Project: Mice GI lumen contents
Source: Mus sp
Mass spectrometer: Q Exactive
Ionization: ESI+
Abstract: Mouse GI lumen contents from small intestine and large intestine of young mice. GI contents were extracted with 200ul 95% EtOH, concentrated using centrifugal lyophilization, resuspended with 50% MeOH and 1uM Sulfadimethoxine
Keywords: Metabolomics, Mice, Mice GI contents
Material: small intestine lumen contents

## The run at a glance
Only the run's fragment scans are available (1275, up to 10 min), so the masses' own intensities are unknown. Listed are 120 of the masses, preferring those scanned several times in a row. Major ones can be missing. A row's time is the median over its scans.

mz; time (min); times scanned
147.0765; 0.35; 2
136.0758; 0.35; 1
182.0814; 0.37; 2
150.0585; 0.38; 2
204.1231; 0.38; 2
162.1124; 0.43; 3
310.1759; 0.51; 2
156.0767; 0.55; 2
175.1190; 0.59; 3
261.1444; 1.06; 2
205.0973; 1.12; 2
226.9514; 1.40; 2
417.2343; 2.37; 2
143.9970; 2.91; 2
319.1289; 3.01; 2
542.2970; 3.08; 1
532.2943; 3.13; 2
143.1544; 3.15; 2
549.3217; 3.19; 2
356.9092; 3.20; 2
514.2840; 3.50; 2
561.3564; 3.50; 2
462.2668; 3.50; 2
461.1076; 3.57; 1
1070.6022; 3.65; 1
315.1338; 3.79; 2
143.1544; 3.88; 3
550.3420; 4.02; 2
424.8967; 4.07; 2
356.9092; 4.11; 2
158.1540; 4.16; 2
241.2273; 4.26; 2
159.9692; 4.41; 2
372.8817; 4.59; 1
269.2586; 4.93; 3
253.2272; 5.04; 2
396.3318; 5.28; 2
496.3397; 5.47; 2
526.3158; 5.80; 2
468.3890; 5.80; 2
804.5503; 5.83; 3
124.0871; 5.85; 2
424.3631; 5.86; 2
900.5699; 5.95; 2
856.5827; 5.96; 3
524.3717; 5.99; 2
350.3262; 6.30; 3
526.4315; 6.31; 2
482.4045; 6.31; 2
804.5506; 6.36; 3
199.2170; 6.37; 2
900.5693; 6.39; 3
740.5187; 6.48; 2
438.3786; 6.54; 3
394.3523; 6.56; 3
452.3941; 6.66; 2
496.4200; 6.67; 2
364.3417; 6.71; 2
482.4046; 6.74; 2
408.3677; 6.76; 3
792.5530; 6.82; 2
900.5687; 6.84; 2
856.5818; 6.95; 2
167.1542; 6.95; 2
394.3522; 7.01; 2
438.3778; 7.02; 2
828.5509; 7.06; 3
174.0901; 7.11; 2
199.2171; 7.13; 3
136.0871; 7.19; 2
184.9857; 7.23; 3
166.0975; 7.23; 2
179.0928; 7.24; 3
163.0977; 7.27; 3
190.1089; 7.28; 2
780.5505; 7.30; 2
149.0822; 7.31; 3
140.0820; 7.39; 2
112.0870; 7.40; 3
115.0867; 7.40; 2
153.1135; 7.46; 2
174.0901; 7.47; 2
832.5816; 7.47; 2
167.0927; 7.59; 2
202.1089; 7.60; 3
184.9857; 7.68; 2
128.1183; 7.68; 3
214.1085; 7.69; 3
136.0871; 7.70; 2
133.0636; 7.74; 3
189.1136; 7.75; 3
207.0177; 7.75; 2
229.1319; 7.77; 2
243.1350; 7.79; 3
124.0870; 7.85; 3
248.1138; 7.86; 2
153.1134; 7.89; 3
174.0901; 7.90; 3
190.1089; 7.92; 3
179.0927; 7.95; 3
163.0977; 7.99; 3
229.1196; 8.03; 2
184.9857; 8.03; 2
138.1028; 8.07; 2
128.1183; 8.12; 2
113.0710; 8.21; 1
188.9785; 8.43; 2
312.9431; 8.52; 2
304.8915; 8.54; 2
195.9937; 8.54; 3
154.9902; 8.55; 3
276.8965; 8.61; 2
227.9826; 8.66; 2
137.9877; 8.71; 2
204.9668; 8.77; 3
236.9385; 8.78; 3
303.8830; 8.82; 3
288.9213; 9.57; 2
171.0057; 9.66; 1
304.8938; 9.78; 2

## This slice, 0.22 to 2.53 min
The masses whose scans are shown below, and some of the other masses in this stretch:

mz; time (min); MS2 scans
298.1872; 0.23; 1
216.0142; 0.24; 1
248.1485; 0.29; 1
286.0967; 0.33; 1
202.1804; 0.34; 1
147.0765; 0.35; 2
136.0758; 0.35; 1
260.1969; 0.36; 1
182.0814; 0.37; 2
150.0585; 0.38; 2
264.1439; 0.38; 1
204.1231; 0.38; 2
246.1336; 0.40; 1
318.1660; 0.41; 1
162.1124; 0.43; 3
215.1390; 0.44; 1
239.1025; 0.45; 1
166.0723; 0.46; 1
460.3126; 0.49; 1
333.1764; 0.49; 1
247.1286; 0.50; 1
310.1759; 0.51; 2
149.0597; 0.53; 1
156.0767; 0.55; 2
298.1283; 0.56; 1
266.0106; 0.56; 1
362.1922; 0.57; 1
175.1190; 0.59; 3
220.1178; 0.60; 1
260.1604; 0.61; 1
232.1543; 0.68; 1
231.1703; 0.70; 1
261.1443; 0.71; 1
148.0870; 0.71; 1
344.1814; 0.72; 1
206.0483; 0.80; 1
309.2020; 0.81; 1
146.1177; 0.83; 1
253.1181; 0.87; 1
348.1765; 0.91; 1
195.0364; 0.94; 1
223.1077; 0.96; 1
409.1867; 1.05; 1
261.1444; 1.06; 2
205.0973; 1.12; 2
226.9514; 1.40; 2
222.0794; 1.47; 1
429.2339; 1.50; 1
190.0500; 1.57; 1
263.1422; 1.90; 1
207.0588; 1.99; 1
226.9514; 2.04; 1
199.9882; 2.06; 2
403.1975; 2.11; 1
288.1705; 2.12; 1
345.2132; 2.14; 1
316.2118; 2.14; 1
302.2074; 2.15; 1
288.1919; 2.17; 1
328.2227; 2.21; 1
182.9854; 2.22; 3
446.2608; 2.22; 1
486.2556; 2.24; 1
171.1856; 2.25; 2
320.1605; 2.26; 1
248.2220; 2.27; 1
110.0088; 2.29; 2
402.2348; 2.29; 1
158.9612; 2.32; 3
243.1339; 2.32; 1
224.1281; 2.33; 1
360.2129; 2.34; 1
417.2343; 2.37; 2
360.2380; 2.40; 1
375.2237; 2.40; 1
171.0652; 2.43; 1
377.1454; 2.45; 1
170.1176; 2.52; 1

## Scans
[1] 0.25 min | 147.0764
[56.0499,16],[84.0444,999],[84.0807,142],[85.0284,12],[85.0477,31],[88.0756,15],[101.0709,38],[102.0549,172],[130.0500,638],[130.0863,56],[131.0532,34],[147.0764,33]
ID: Level 2: Glutamine | C5H10N2O3 | [M+H]+ | NC(CCC(=N)O)C(=O)O.
Fragment ions: 147.0764: C5H11N2O3+ precursor | 130.0500: C5H8NO3+ | 102.0549: C4H8NO2+ | 101.0709: C4H9N2O+ | 85.0284: C4H5O2+ | 84.0444: C4H6NO+ | 56.0499: C3H6N+

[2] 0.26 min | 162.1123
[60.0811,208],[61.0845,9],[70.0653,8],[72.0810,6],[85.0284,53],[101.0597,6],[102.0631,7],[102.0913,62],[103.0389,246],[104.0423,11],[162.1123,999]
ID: Ion formula C7H16NO3+; adduct and structure open. Estimated probability 1.00.
Fragment ions: 162.1123: C7H16NO3+ precursor | 103.0389: C4H7O3+ | 102.0913: C5H12NO+ | 85.0284: C4H5O2+ | 60.0811: C3H10N+

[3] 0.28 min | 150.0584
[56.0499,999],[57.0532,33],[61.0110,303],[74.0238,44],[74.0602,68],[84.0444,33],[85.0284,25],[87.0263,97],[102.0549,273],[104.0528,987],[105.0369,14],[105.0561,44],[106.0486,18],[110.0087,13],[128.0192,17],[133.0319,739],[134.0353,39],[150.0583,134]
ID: [M+H]+, C5H11NO2S, C(=O)(O)C(N)CCSC, Methionine [level 2].
Fragment ions: 150.0583: C5H12NO2S+ precursor | 133.0319: C5H9O2S+ | 105.0369: C4H9OS+ | 104.0528: C4H10NS+ | 102.0549: C4H8NO2+ | 87.0263: C4H7S+ | 85.0284: C4H5O2+ | 84.0444: C4H6NO+ | 74.0602: C3H8NO+ | 74.0238: C2H4NO2+ | 61.0110: C2H5S+ | 56.0499: C3H6N+

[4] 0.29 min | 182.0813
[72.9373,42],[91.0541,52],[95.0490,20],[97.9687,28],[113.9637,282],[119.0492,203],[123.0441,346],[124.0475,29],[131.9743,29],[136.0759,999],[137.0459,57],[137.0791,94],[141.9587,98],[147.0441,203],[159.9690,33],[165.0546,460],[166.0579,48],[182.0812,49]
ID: Putatively Tyrosine (C9H11NO3, [M+H]+): OC(=O)C(N)Cc1ccc(O)cc1.
Fragment ions: 182.0812: C9H12NO3+ precursor | 165.0546: C9H9O3+ | 147.0441: C9H7O2+ | 136.0759: C8H10NO+ | 123.0441: C7H7O2+ | 119.0492: C8H7O+ | 95.0490: C6H7O+ | 91.0541: C7H7+

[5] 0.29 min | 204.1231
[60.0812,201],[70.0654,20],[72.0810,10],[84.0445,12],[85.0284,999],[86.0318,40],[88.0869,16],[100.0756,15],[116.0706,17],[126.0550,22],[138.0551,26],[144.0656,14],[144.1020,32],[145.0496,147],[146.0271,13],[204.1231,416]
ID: Ion formula C9H18NO4+; adduct and structure open. Estimated probability 1.00. Likely class: Carboxylic acids and derivatives. May be an in-source fragment.
Fragment ions: 204.1231: C9H18NO4+ precursor | 145.0496: C6H9O4+ | 85.0284: C4H5O2+ | 60.0812: C3H10N+

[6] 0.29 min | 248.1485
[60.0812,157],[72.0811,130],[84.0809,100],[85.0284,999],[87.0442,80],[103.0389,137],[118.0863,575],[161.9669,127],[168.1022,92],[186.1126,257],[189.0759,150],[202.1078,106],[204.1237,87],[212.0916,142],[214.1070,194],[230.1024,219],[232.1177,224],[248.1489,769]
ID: [M+H]+ of CAR 4:0;O, C11H21NO5 (rule-based lipid annotation).
Fragment ions: 248.1489: C11H22NO5+ precursor | 232.1177: C10H18NO5+ | 214.1070: C10H16NO4+ | 204.1237: C9H18NO4+ | 202.1078: C9H16NO4+ | 189.0759: C8H13O5+ | 186.1126: C9H16NO3+ | 168.1022: C9H14NO2+ | 118.0863: C5H12NO2+ | 103.0389: C4H7O3+ | 87.0442: C4H7O2+ | 85.0284: C4H5O2+ | 84.0809: C5H10N+ | 72.0811: C4H10N+ | 60.0812: C3H10N+

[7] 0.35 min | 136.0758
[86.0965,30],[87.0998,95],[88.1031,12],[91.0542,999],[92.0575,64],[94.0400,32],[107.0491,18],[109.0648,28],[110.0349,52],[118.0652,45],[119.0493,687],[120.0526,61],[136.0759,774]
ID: Ion formula C8H10NO+; adduct and structure open. Estimated probability 1.00.
Fragment ions: 136.0759: C8H10NO+ precursor | 119.0493: C8H7O+ | 118.0652: C8H8N+ | 91.0542: C7H7+

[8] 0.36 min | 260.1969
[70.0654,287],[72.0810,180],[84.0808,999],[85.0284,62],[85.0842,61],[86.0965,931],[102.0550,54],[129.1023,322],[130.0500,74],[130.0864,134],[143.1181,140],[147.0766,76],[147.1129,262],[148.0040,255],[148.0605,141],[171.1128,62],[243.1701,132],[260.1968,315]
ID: C12H26N3O3+; most likely C12H25N3O3 as [M+H]+. No structure assigned. Estimated probability 0.94.
Fragment ions: 260.1968: C12H26N3O3+ precursor | 243.1701: C12H23N2O3+ | 171.1128: C8H15N2O2+ | 147.1129: C6H15N2O2+ | 147.0766: C5H11N2O3+ | 143.1181: C7H15N2O+ | 130.0864: C6H12NO2+ | 130.0500: C5H8NO3+ | 129.1023: C6H13N2O+ | 102.0550: C4H8NO2+ | 86.0965: C5H12N+ | 85.0284: C4H5O2+ | 84.0808: C5H10N+ | 72.0810: C4H10N+ | 70.0654: C4H8N+
Ranked candidates for C12H25N3O3 [M+H]+: isoleucyl-lysine, CCC(C)C(N)C(=O)NC(CCCCN)C(=O)O (17%) | leucyllysine, CC(C)CC(N)C(=O)NC(CCCCN)C(=O)O (10%) | H-Lys-Leu-OH, CC(C)CC(NC(=O)C(N)CCCCN)C(=O)O (4%) | Lysyl-Isoleucine, CCC(C)C(NC(=O)C(N)CCCCN)C(=O)O (4%) | other (65%)

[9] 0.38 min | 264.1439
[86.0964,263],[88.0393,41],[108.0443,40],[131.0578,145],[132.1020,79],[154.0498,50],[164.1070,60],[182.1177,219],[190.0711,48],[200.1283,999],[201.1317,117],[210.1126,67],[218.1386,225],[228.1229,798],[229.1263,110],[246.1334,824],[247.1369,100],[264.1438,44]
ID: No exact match. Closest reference: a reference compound, CC(C)CC(NC(C=O)C(O)C(O)C(O)CO)C(=O)O ([M+H]+ 294.1547), shifted by -30.0106 (-CH2O). Likely C11H21NO6, observed as [M+H]+. Treat the relationship as a lead only.
Fragment ions: 264.1438: C11H22NO6+ precursor | 246.1334: C11H20NO5+ | 228.1229: C11H18NO4+ | 218.1386: C10H20NO4+ | 210.1126: C11H16NO3+ | 200.1283: C10H18NO3+ | 190.0711: C7H12NO5+ | 182.1177: C10H16NO2+ | 164.1070: C10H14NO+ | 132.1020: C6H14NO2+ | 88.0393: C3H6NO2+ | 86.0964: C5H12N+

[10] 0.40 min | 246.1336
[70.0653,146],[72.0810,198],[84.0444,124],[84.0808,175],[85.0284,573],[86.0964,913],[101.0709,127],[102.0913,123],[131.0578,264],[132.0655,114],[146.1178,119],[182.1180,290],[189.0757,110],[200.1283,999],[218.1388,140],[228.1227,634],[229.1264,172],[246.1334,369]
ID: Elutes with scan 9, and together they fit one molecule, C11H21NO6, as [M+H]+ there and [M+H-H2O]+ here. Going by this scan only: Lipid: CAR 4:1;O (C11H19NO5, [M+H]+).
Fragment ions: 246.1334: C11H20NO5+ precursor | 228.1227: C11H18NO4+ | 218.1388: C10H20NO4+ | 200.1283: C10H18NO3+ | 189.0757: C8H13O5+ | 182.1180: C10H16NO2+ | 146.1178: C7H16NO2+ | 132.0655: C5H10NO3+ | 102.0913: C5H12NO+ | 86.0964: C5H12N+ | 85.0284: C4H5O2+ | 84.0808: C5H10N+ | 84.0444: C4H6NO+ | 72.0810: C4H10N+ | 70.0653: C4H8N+

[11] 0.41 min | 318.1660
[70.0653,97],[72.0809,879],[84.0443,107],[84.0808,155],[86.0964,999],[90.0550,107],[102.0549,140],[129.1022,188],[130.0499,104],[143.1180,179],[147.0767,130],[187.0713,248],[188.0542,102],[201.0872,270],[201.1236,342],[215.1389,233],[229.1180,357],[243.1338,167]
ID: C13H24N3O6+; most likely C13H23N3O6 as [M+H]+. No structure assigned. Estimated probability 0.97.
Fragment ions: 243.1338: C11H19N2O4+ | 229.1180: C10H17N2O4+ | 215.1389: C10H19N2O3+ | 201.1236: C9H17N2O3+ | 201.0872: C8H13N2O4+ | 187.0713: C7H11N2O4+ | 147.0767: C5H11N2O3+ | 143.1180: C7H15N2O+ | 130.0499: C5H8NO3+ | 129.1022: C6H13N2O+ | 102.0549: C4H8NO2+ | 90.0550: C3H8NO2+ | 86.0964: C5H12N+ | 84.0808: C5H10N+ | 84.0443: C4H6NO+ | 72.0809: C4H10N+ | 70.0653: C4H8N+

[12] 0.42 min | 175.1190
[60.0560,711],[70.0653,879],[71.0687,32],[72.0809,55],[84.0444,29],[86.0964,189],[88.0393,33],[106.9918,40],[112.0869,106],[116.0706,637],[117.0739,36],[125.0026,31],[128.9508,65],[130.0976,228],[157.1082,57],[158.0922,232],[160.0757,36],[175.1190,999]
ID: [M+H]+ of Arginine (C6H14N4O2); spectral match. N=C(N)NCCCC(N)C(=O)O.
Fragment ions: 175.1190: C6H15N4O2+ precursor | 158.0922: C6H12N3O2+ | 157.1082: C6H13N4O+ | 130.0976: C5H12N3O+ | 116.0706: C5H10NO2+ from *CCCC(N)C(=O)O | 112.0869: C5H10N3+ | 72.0809: C4H10N+ | 70.0653: C4H8N+

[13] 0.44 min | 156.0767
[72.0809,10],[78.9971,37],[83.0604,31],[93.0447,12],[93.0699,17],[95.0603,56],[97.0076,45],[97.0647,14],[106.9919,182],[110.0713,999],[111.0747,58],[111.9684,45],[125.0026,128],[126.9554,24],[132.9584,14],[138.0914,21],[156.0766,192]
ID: [M+H]+ of C6H9N3O2: histidine, NC(Cc1c[nH]cn1)C(=O)O. Estimated probability 0.94.
Fragment ions: 156.0766: C6H10N3O2+ precursor | 110.0713: C5H8N3+ histidine immonium | 95.0603: C5H7N2+
Ranked candidates for C6H9N3O2 [M+H]+: histidine, NC(Cc1c[nH]cn1)C(=O)O (94%) | other (6%)

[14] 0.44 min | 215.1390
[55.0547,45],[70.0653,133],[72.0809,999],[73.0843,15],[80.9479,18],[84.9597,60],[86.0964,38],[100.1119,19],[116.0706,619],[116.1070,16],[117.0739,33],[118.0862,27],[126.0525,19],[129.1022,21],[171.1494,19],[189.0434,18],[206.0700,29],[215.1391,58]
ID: Neutral formula C10H18N2O3 ([M+H]+); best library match Valylproline, SMILES CC(C)C(N)C(=O)N1CCCC1C(=O)O.
Fragment ions: 215.1391: C10H19N2O3+ precursor | 129.1022: C6H13N2O+ | 118.0862: C5H12NO2+ | 116.0706: C5H10NO2+ from *N1CCCC1C(=O)O | 86.0964: C5H12N+ | 72.0809: C4H10N+ valine immonium | 70.0653: C4H8N+ pyrrolinium (proline/pyrrolidine immonium) | 55.0547: C4H7+

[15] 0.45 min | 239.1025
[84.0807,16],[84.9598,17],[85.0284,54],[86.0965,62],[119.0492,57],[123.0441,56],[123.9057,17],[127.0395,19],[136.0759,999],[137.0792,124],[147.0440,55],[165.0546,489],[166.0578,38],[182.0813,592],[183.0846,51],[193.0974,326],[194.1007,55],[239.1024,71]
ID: [M+H]+ of Gly-Tyr (C11H14N2O4); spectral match. NCC(O)=NC(Cc1ccc(O)cc1)C(=O)O.
Fragment ions: 239.1024: C11H15N2O4+ precursor | 193.0974: C10H13N2O2+ | 182.0813: C9H12NO3+ | 165.0546: C9H9O3+ from *C(Cc1ccc(O)cc1)C(=O)O | 147.0440: C9H7O2+ | 136.0759: C8H10NO+ tyrosine immonium | 123.0441: C7H7O2+ | 119.0492: C8H7O+ | 86.0965: C5H12N+ | 84.0807: C5H10N+

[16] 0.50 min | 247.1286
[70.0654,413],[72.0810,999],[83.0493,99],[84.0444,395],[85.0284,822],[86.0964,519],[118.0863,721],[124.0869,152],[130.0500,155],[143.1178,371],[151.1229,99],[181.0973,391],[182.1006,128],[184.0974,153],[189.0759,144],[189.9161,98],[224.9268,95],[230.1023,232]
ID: C10H19N2O5+; most likely C10H18N2O5 as [M+H]+. No structure assigned. Estimated probability 0.87.
Fragment ions: 230.1023: C10H16NO5+ | 189.0759: C8H13O5+ | 184.0974: C9H14NO3+ | 181.0973: C9H13N2O2+ | 151.1229: C9H15N2+ | 143.1178: C7H15N2O+ | 130.0500: C5H8NO3+ | 118.0863: C5H12NO2+ | 86.0964: C5H12N+ | 85.0284: C4H5O2+ | 84.0444: C4H6NO+ | 83.0493: C5H7O+ | 72.0810: C4H10N+ | 70.0654: C4H8N+
Ranked candidates for C10H18N2O5 [M+H]+: gamma-glutamylvaline, CC(C)C(NC(=O)CCC(N)C(=O)O)C(=O)O (36%) | H-glu-val-oh, CC(C)C(NC(=O)C(N)CCC(=O)O)C(=O)O (5%) | 2-amino-5-[[(1S)-1-carboxybutyl]amino]-5-oxopentanoic acid, CCCC(NC(=O)CCC(N)C(=O)O)C(=O)O (5%) | other (54%)

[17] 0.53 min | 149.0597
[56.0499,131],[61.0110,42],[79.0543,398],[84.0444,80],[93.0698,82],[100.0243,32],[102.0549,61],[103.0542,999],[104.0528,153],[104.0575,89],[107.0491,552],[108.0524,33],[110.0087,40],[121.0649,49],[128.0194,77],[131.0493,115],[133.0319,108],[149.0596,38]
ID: C9H9O2+; most likely C9H8O2 as [M+H]+. No structure assigned. Estimated probability 0.99.
Fragment ions: 149.0596: C9H9O2+ precursor | 131.0493: C9H7O+ | 121.0649: C8H9O+ | 107.0491: C7H7O+ | 103.0542: C8H7+ | 93.0698: C7H9+ | 79.0543: C6H7+

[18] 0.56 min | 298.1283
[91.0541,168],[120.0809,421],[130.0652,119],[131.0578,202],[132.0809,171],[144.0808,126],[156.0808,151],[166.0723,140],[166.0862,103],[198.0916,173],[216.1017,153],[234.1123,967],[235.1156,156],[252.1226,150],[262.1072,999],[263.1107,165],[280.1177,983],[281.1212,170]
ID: Level 3: related to the [M+H]+ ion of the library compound, O=CC(NC(Cc1ccccc1)C(=O)O)C(O)C(O)C(O)CO, with -CH2O (-30.0106 Da). That gives C14H19NO6 ([M+H]+). The link is tentative.
Fragment ions: 280.1177: C14H18NO5+ | 262.1072: C14H16NO4+ | 252.1226: C13H18NO4+ | 234.1123: C13H16NO3+ | 216.1017: C13H14NO2+ | 198.0916: C13H12NO+ | 166.0862: C9H12NO2+ | 156.0808: C11H10N+ | 144.0808: C10H10N+ | 132.0809: C9H10N+ | 130.0652: C9H8N+ | 120.0809: C8H10N+ | 91.0541: C7H7+

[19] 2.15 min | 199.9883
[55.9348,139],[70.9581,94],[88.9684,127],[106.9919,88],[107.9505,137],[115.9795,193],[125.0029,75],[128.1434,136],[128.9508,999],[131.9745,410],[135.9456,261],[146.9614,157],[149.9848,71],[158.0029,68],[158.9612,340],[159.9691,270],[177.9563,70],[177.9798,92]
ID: Likely inorganic or metal-containing ion. Estimated probability 0.80.

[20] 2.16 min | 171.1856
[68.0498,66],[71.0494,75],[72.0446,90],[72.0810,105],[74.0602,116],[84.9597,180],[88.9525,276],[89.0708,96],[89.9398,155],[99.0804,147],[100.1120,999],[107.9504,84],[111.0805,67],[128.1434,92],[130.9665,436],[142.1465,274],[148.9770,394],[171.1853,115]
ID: C10H23N2+; most likely C10H22N2 as [M+H]+. No structure assigned. Some main peaks are unassigned, so the spectrum may be mixed.

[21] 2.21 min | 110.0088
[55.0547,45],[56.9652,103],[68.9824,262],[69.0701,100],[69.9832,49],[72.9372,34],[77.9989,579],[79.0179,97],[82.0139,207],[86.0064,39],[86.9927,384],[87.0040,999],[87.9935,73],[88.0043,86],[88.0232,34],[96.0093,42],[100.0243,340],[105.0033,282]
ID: Likely magnesium adduct ion: MgC3H4NO2+. Estimated probability 0.96.

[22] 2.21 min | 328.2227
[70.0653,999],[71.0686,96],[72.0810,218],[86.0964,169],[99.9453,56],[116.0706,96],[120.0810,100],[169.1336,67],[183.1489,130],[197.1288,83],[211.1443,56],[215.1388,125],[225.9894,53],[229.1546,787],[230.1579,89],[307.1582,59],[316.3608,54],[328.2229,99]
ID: Tentatively Diprotin B, CC(C)CC(NC(=O)C1CCCN1C(=O)C(N)C(C)C)C(=O)O or a related isomer (C16H29N3O4, [M+H]+). Estimated probability 0.52.
Fragment ions: 328.2229: C16H30N3O4+ precursor | 229.1546: C11H21N2O3+ | 215.1388: C10H19N2O3+ | 211.1443: C11H19N2O2+ | 197.1288: C10H17N2O2+ | 183.1489: C10H19N2O+ | 169.1336: C9H17N2O+ | 120.0810: C8H10N+ | 116.0706: C5H10NO2+ | 86.0964: C5H12N+ | 72.0810: C4H10N+ | 70.0653: C4H8N+
Ranked candidates for C16H29N3O4 [M+H]+: Diprotin B, CC(C)CC(NC(=O)C1CCCN1C(=O)C(N)C(C)C)C(=O)O (30%) | CCC(C)C(NC(=O)C1CCCN1C(=O)C(N)C(C)C)C(=O)O (11%) | other (59%)

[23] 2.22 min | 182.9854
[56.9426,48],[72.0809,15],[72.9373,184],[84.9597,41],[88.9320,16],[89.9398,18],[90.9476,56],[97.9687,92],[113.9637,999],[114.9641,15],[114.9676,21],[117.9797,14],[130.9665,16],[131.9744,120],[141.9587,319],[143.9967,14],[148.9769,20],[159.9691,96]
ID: Likely inorganic or metal-containing ion. Estimated probability 0.80.

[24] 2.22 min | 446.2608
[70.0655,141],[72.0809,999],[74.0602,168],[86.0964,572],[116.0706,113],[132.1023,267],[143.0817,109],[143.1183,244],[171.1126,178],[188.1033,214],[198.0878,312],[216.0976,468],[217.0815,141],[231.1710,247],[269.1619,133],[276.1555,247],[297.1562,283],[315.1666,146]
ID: C19H36N5O7+; most likely C19H35N5O7 as [M+H]+. No structure assigned. Estimated probability 0.96.
Fragment ions: 315.1666: C13H23N4O5+ | 297.1562: C13H21N4O4+ | 276.1555: C11H22N3O5+ | 231.1710: C11H23N2O3+ | 217.0815: C8H13N2O5+ | 216.0976: C8H14N3O4+ | 198.0878: C8H12N3O3+ | 188.1033: C7H14N3O3+ | 171.1126: C8H15N2O2+ | 143.1183: C7H15N2O+ | 143.0817: C6H11N2O2+ | 132.1023: C6H14NO2+ | 116.0706: C5H10NO2+ | 86.0964: C5H12N+ | 74.0602: C3H8NO+ | 72.0809: C4H10N+ | 70.0655: C4H8N+

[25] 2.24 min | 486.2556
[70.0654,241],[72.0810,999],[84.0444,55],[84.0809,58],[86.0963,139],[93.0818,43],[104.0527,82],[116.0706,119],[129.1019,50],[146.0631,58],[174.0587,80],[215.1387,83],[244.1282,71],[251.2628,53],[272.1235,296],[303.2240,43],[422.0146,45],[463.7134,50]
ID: Ion formula probably C21H36N5O8+. Estimated probability 0.59.
Fragment ions: 272.1235: C11H18N3O5+ | 215.1387: C10H19N2O3+ | 129.1019: C6H13N2O+ | 116.0706: C5H10NO2+ | 86.0963: C5H12N+ | 84.0809: C5H10N+ | 84.0444: C4H6NO+ | 72.0810: C4H10N+ | 70.0654: C4H8N+
Ranked candidates for C21H35N5O8 [M+H]+: CC(C)C(NC(=O)C(CC(=O)O)NC(=O)CN)C(=O)NC(C(=O)N1CCCC1C(=O)O)C(C)C (in silico) (11%) | other (89%)

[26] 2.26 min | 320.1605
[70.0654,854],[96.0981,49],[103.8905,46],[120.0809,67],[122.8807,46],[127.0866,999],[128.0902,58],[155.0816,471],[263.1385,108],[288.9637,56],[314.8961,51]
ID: Likely Gly-Pro-Phe, NCC(=O)N1CCCC1C(=O)NC(Cc1ccccc1)C(=O)O or a close isomer (C16H21N3O4, [M+H]+). Estimated probability 0.78.
Fragment ions: 263.1385: C14H19N2O3+ | 155.0816: C7H11N2O2+ | 127.0866: C6H11N2O+ | 120.0809: C8H10N+ | 70.0654: C4H8N+

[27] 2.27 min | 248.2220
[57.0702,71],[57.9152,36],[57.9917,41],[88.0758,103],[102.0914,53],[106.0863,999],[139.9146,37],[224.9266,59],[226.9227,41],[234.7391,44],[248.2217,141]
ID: C13H30NO3+; most likely C13H29NO3 as [M+H]+. No structure assigned. Estimated probability 0.80.
Fragment ions: 248.2217: C13H30NO3+ precursor | 106.0863: C4H12NO2+ | 102.0914: C5H12NO+ | 88.0758: C4H10NO+ | 57.0702: C4H9+

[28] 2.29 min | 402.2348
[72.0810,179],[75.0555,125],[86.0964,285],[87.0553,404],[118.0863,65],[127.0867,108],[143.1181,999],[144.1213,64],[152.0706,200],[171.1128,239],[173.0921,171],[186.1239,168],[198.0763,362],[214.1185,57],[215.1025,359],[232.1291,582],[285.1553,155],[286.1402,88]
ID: C17H32N5O6+; most likely C17H31N5O6 as [M+H]+. No structure assigned. Estimated probability 0.99.
Fragment ions: 286.1402: C12H20N3O5+ | 285.1553: C12H21N4O4+ | 232.1291: C9H18N3O4+ | 215.1025: C9H15N2O4+ | 214.1185: C9H16N3O3+ | 198.0763: C9H12NO4+ | 186.1239: C8H16N3O2+ | 173.0921: C7H13N2O3+ | 171.1128: C8H15N2O2+ | 152.0706: C8H10NO2+ | 143.1181: C7H15N2O+ | 127.0867: C6H11N2O+ | 118.0863: C5H12NO2+ | 87.0553: C3H7N2O+ | 86.0964: C5H12N+ | 75.0555: C2H7N2O+ | 72.0810: C4H10N+
Ranked candidates for C17H31N5O6 [M+H]+: CCC(C)C(NC(=O)CN)C(=O)NC(CC(N)=O)C(=O)NC(C(=O)O)C(C)C (in silico) (9%) | CC(C)CC(NC(=O)CN)C(=O)NC(CC(N)=O)C(=O)NC(C(=O)O)C(C)C (in silico) (5%) | other (86%)

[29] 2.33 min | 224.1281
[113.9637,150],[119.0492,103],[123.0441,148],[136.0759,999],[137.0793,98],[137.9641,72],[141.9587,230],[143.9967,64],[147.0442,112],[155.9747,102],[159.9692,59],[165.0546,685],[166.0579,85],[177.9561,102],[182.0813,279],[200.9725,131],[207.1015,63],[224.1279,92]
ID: Ion formula C12H18NO3+; adduct and structure open. Estimated probability 1.00. Likely class: Carboxylic acids and derivatives.
Fragment ions: 224.1279: C12H18NO3+ precursor | 207.1015: C12H15O3+ | 182.0813: C9H12NO3+ | 165.0546: C9H9O3+ | 147.0442: C9H7O2+ | 136.0759: C8H10NO+ | 123.0441: C7H7O2+ | 119.0492: C8H7O+

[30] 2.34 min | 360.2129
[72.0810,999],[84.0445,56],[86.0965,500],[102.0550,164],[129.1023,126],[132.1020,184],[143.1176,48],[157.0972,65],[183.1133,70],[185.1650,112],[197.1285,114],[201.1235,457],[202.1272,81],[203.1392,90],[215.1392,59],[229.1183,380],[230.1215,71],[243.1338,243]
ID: C16H30N3O6+; most likely C16H29N3O6 as [M+H]+. No structure assigned. Estimated probability 0.97.
Fragment ions: 243.1338: C11H19N2O4+ | 229.1183: C10H17N2O4+ | 215.1392: C10H19N2O3+ | 203.1392: C9H19N2O3+ | 201.1235: C9H17N2O3+ | 197.1285: C10H17N2O2+ | 185.1650: C10H21N2O+ | 183.1133: C9H15N2O2+ | 157.0972: C7H13N2O2+ | 143.1176: C7H15N2O+ | 132.1020: C6H14NO2+ | 129.1023: C6H13N2O+ | 102.0550: C4H8NO2+ | 86.0965: C5H12N+ | 84.0445: C4H6NO+ | 72.0810: C4H10N+
Ranked candidates for C16H29N3O6 [M+H]+: Val-Glu-Ile, CCC(C)C(NC(=O)C(CCC(=O)O)NC(=O)C(N)C(C)C)C(=O)O (7%) | Glu-Val-Ile, CCC(C)C(NC(=O)C(NC(=O)C(N)CCC(=O)O)C(C)C)C(=O)O (3%) | other (90%)

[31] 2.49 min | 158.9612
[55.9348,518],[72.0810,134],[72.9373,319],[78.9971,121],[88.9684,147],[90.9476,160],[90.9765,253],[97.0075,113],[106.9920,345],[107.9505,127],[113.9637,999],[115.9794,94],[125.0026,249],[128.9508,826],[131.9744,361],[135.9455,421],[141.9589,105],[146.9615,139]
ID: Likely inorganic or metal-containing ion. Estimated probability 0.80.

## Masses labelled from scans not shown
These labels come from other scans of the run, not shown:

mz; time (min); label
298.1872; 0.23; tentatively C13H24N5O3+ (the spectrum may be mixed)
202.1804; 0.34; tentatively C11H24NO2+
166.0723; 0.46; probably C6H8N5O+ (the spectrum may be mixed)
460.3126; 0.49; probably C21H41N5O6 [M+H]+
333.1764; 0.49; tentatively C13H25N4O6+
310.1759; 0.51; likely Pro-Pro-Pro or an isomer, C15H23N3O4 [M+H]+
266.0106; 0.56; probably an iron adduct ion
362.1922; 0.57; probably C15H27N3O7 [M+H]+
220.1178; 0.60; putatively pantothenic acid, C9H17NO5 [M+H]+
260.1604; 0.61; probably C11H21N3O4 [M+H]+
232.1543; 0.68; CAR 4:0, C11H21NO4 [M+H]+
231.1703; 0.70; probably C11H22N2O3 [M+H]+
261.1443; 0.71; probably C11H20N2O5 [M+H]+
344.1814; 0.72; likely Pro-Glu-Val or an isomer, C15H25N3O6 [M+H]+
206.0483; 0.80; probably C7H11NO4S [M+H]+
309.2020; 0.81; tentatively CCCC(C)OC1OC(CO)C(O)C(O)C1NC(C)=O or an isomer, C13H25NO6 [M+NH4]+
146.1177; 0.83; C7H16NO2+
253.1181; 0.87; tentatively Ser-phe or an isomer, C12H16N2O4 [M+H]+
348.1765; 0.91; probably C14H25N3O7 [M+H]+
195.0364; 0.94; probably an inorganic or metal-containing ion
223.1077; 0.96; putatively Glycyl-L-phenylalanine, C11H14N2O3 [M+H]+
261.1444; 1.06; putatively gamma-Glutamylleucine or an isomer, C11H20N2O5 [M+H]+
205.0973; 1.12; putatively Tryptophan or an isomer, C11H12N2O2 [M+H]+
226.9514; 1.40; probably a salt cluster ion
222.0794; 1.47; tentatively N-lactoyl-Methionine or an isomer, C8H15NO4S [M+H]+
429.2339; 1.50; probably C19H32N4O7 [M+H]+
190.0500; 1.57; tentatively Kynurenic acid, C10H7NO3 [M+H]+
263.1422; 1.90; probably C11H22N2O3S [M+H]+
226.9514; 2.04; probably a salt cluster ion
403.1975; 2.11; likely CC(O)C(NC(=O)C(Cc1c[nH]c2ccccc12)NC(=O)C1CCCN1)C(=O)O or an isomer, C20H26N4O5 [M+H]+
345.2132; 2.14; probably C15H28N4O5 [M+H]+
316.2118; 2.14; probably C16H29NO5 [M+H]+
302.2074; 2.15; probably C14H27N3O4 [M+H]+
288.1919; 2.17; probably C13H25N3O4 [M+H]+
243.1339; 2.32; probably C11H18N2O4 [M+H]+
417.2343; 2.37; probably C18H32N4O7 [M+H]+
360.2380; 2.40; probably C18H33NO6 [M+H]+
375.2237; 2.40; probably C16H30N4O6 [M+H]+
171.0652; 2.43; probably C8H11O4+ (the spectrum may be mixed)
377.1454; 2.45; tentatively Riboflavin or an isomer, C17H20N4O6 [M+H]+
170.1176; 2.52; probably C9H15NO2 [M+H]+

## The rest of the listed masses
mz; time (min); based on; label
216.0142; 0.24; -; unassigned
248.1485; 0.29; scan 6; CAR 4:0;O, C11H21NO5 [M+H]+
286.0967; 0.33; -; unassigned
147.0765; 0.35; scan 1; putatively Glutamine, C5H10N2O3 [M+H]+
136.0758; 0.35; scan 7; C8H10NO+
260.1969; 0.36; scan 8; probably C12H25N3O3 [M+H]+
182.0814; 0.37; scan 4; putatively Tyrosine, C9H11NO3 [M+H]+
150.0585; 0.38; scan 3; putatively Methionine, C5H11NO2S [M+H]+
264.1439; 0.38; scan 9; probably C11H21NO6 [M+H]+
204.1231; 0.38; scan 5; C9H18NO4+
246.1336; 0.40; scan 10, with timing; CAR 4:1;O, C11H19NO5 [M+H]+, though it may just be [M+H-H2O]+ of the molecule that gives 264.1439 (C11H21NO6)
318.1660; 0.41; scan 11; probably C13H23N3O6 [M+H]+
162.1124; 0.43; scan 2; C7H16NO3+
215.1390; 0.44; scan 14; putatively Valylproline, C10H18N2O3 [M+H]+
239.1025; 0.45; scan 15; putatively Gly-Tyr, C11H14N2O4 [M+H]+
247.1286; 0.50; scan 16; probably C10H18N2O5 [M+H]+
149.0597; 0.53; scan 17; probably C9H8O2 [M+H]+
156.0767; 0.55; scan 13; histidine, C6H9N3O2 [M+H]+
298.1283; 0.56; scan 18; probably C14H19NO6 [M+H]+
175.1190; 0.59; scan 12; putatively Arginine, C6H14N4O2 [M+H]+
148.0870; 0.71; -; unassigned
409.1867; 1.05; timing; probably [2M+H]+ of the molecule that gives 205.0973 (putatively Tryptophan or an isomer)
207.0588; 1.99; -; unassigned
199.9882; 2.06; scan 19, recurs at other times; probably an inorganic or metal-containing ion (perhaps background, or a peak's tail)
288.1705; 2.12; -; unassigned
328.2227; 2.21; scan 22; tentatively Diprotin B or an isomer, C16H29N3O4 [M+H]+
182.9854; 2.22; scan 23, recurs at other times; probably an inorganic or metal-containing ion (perhaps background, or a peak's tail)
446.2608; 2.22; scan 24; probably C19H35N5O7 [M+H]+
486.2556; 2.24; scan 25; tentatively C21H36N5O8+
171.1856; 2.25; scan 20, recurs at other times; probably C10H22N2 [M+H]+ (the spectrum may be mixed) (perhaps background, or a peak's tail)
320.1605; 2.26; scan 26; likely Gly-Pro-Phe or an isomer, C16H21N3O4 [M+H]+
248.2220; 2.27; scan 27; probably C13H29NO3 [M+H]+
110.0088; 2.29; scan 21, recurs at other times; probably a magnesium adduct ion (perhaps background, or a peak's tail)
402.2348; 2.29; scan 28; probably C17H31N5O6 [M+H]+
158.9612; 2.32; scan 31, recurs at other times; probably an inorganic or metal-containing ion (perhaps background, or a peak's tail)
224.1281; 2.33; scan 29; C12H18NO3+
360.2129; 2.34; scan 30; probably C16H29N3O6 [M+H]+

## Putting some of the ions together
- At 1.12 min, 2 masses probably come from one molecule, putatively Tryptophan or an isomer (C11H12N2O2): 205.0973 [M+H]+ and 409.1867 [2M+H]+.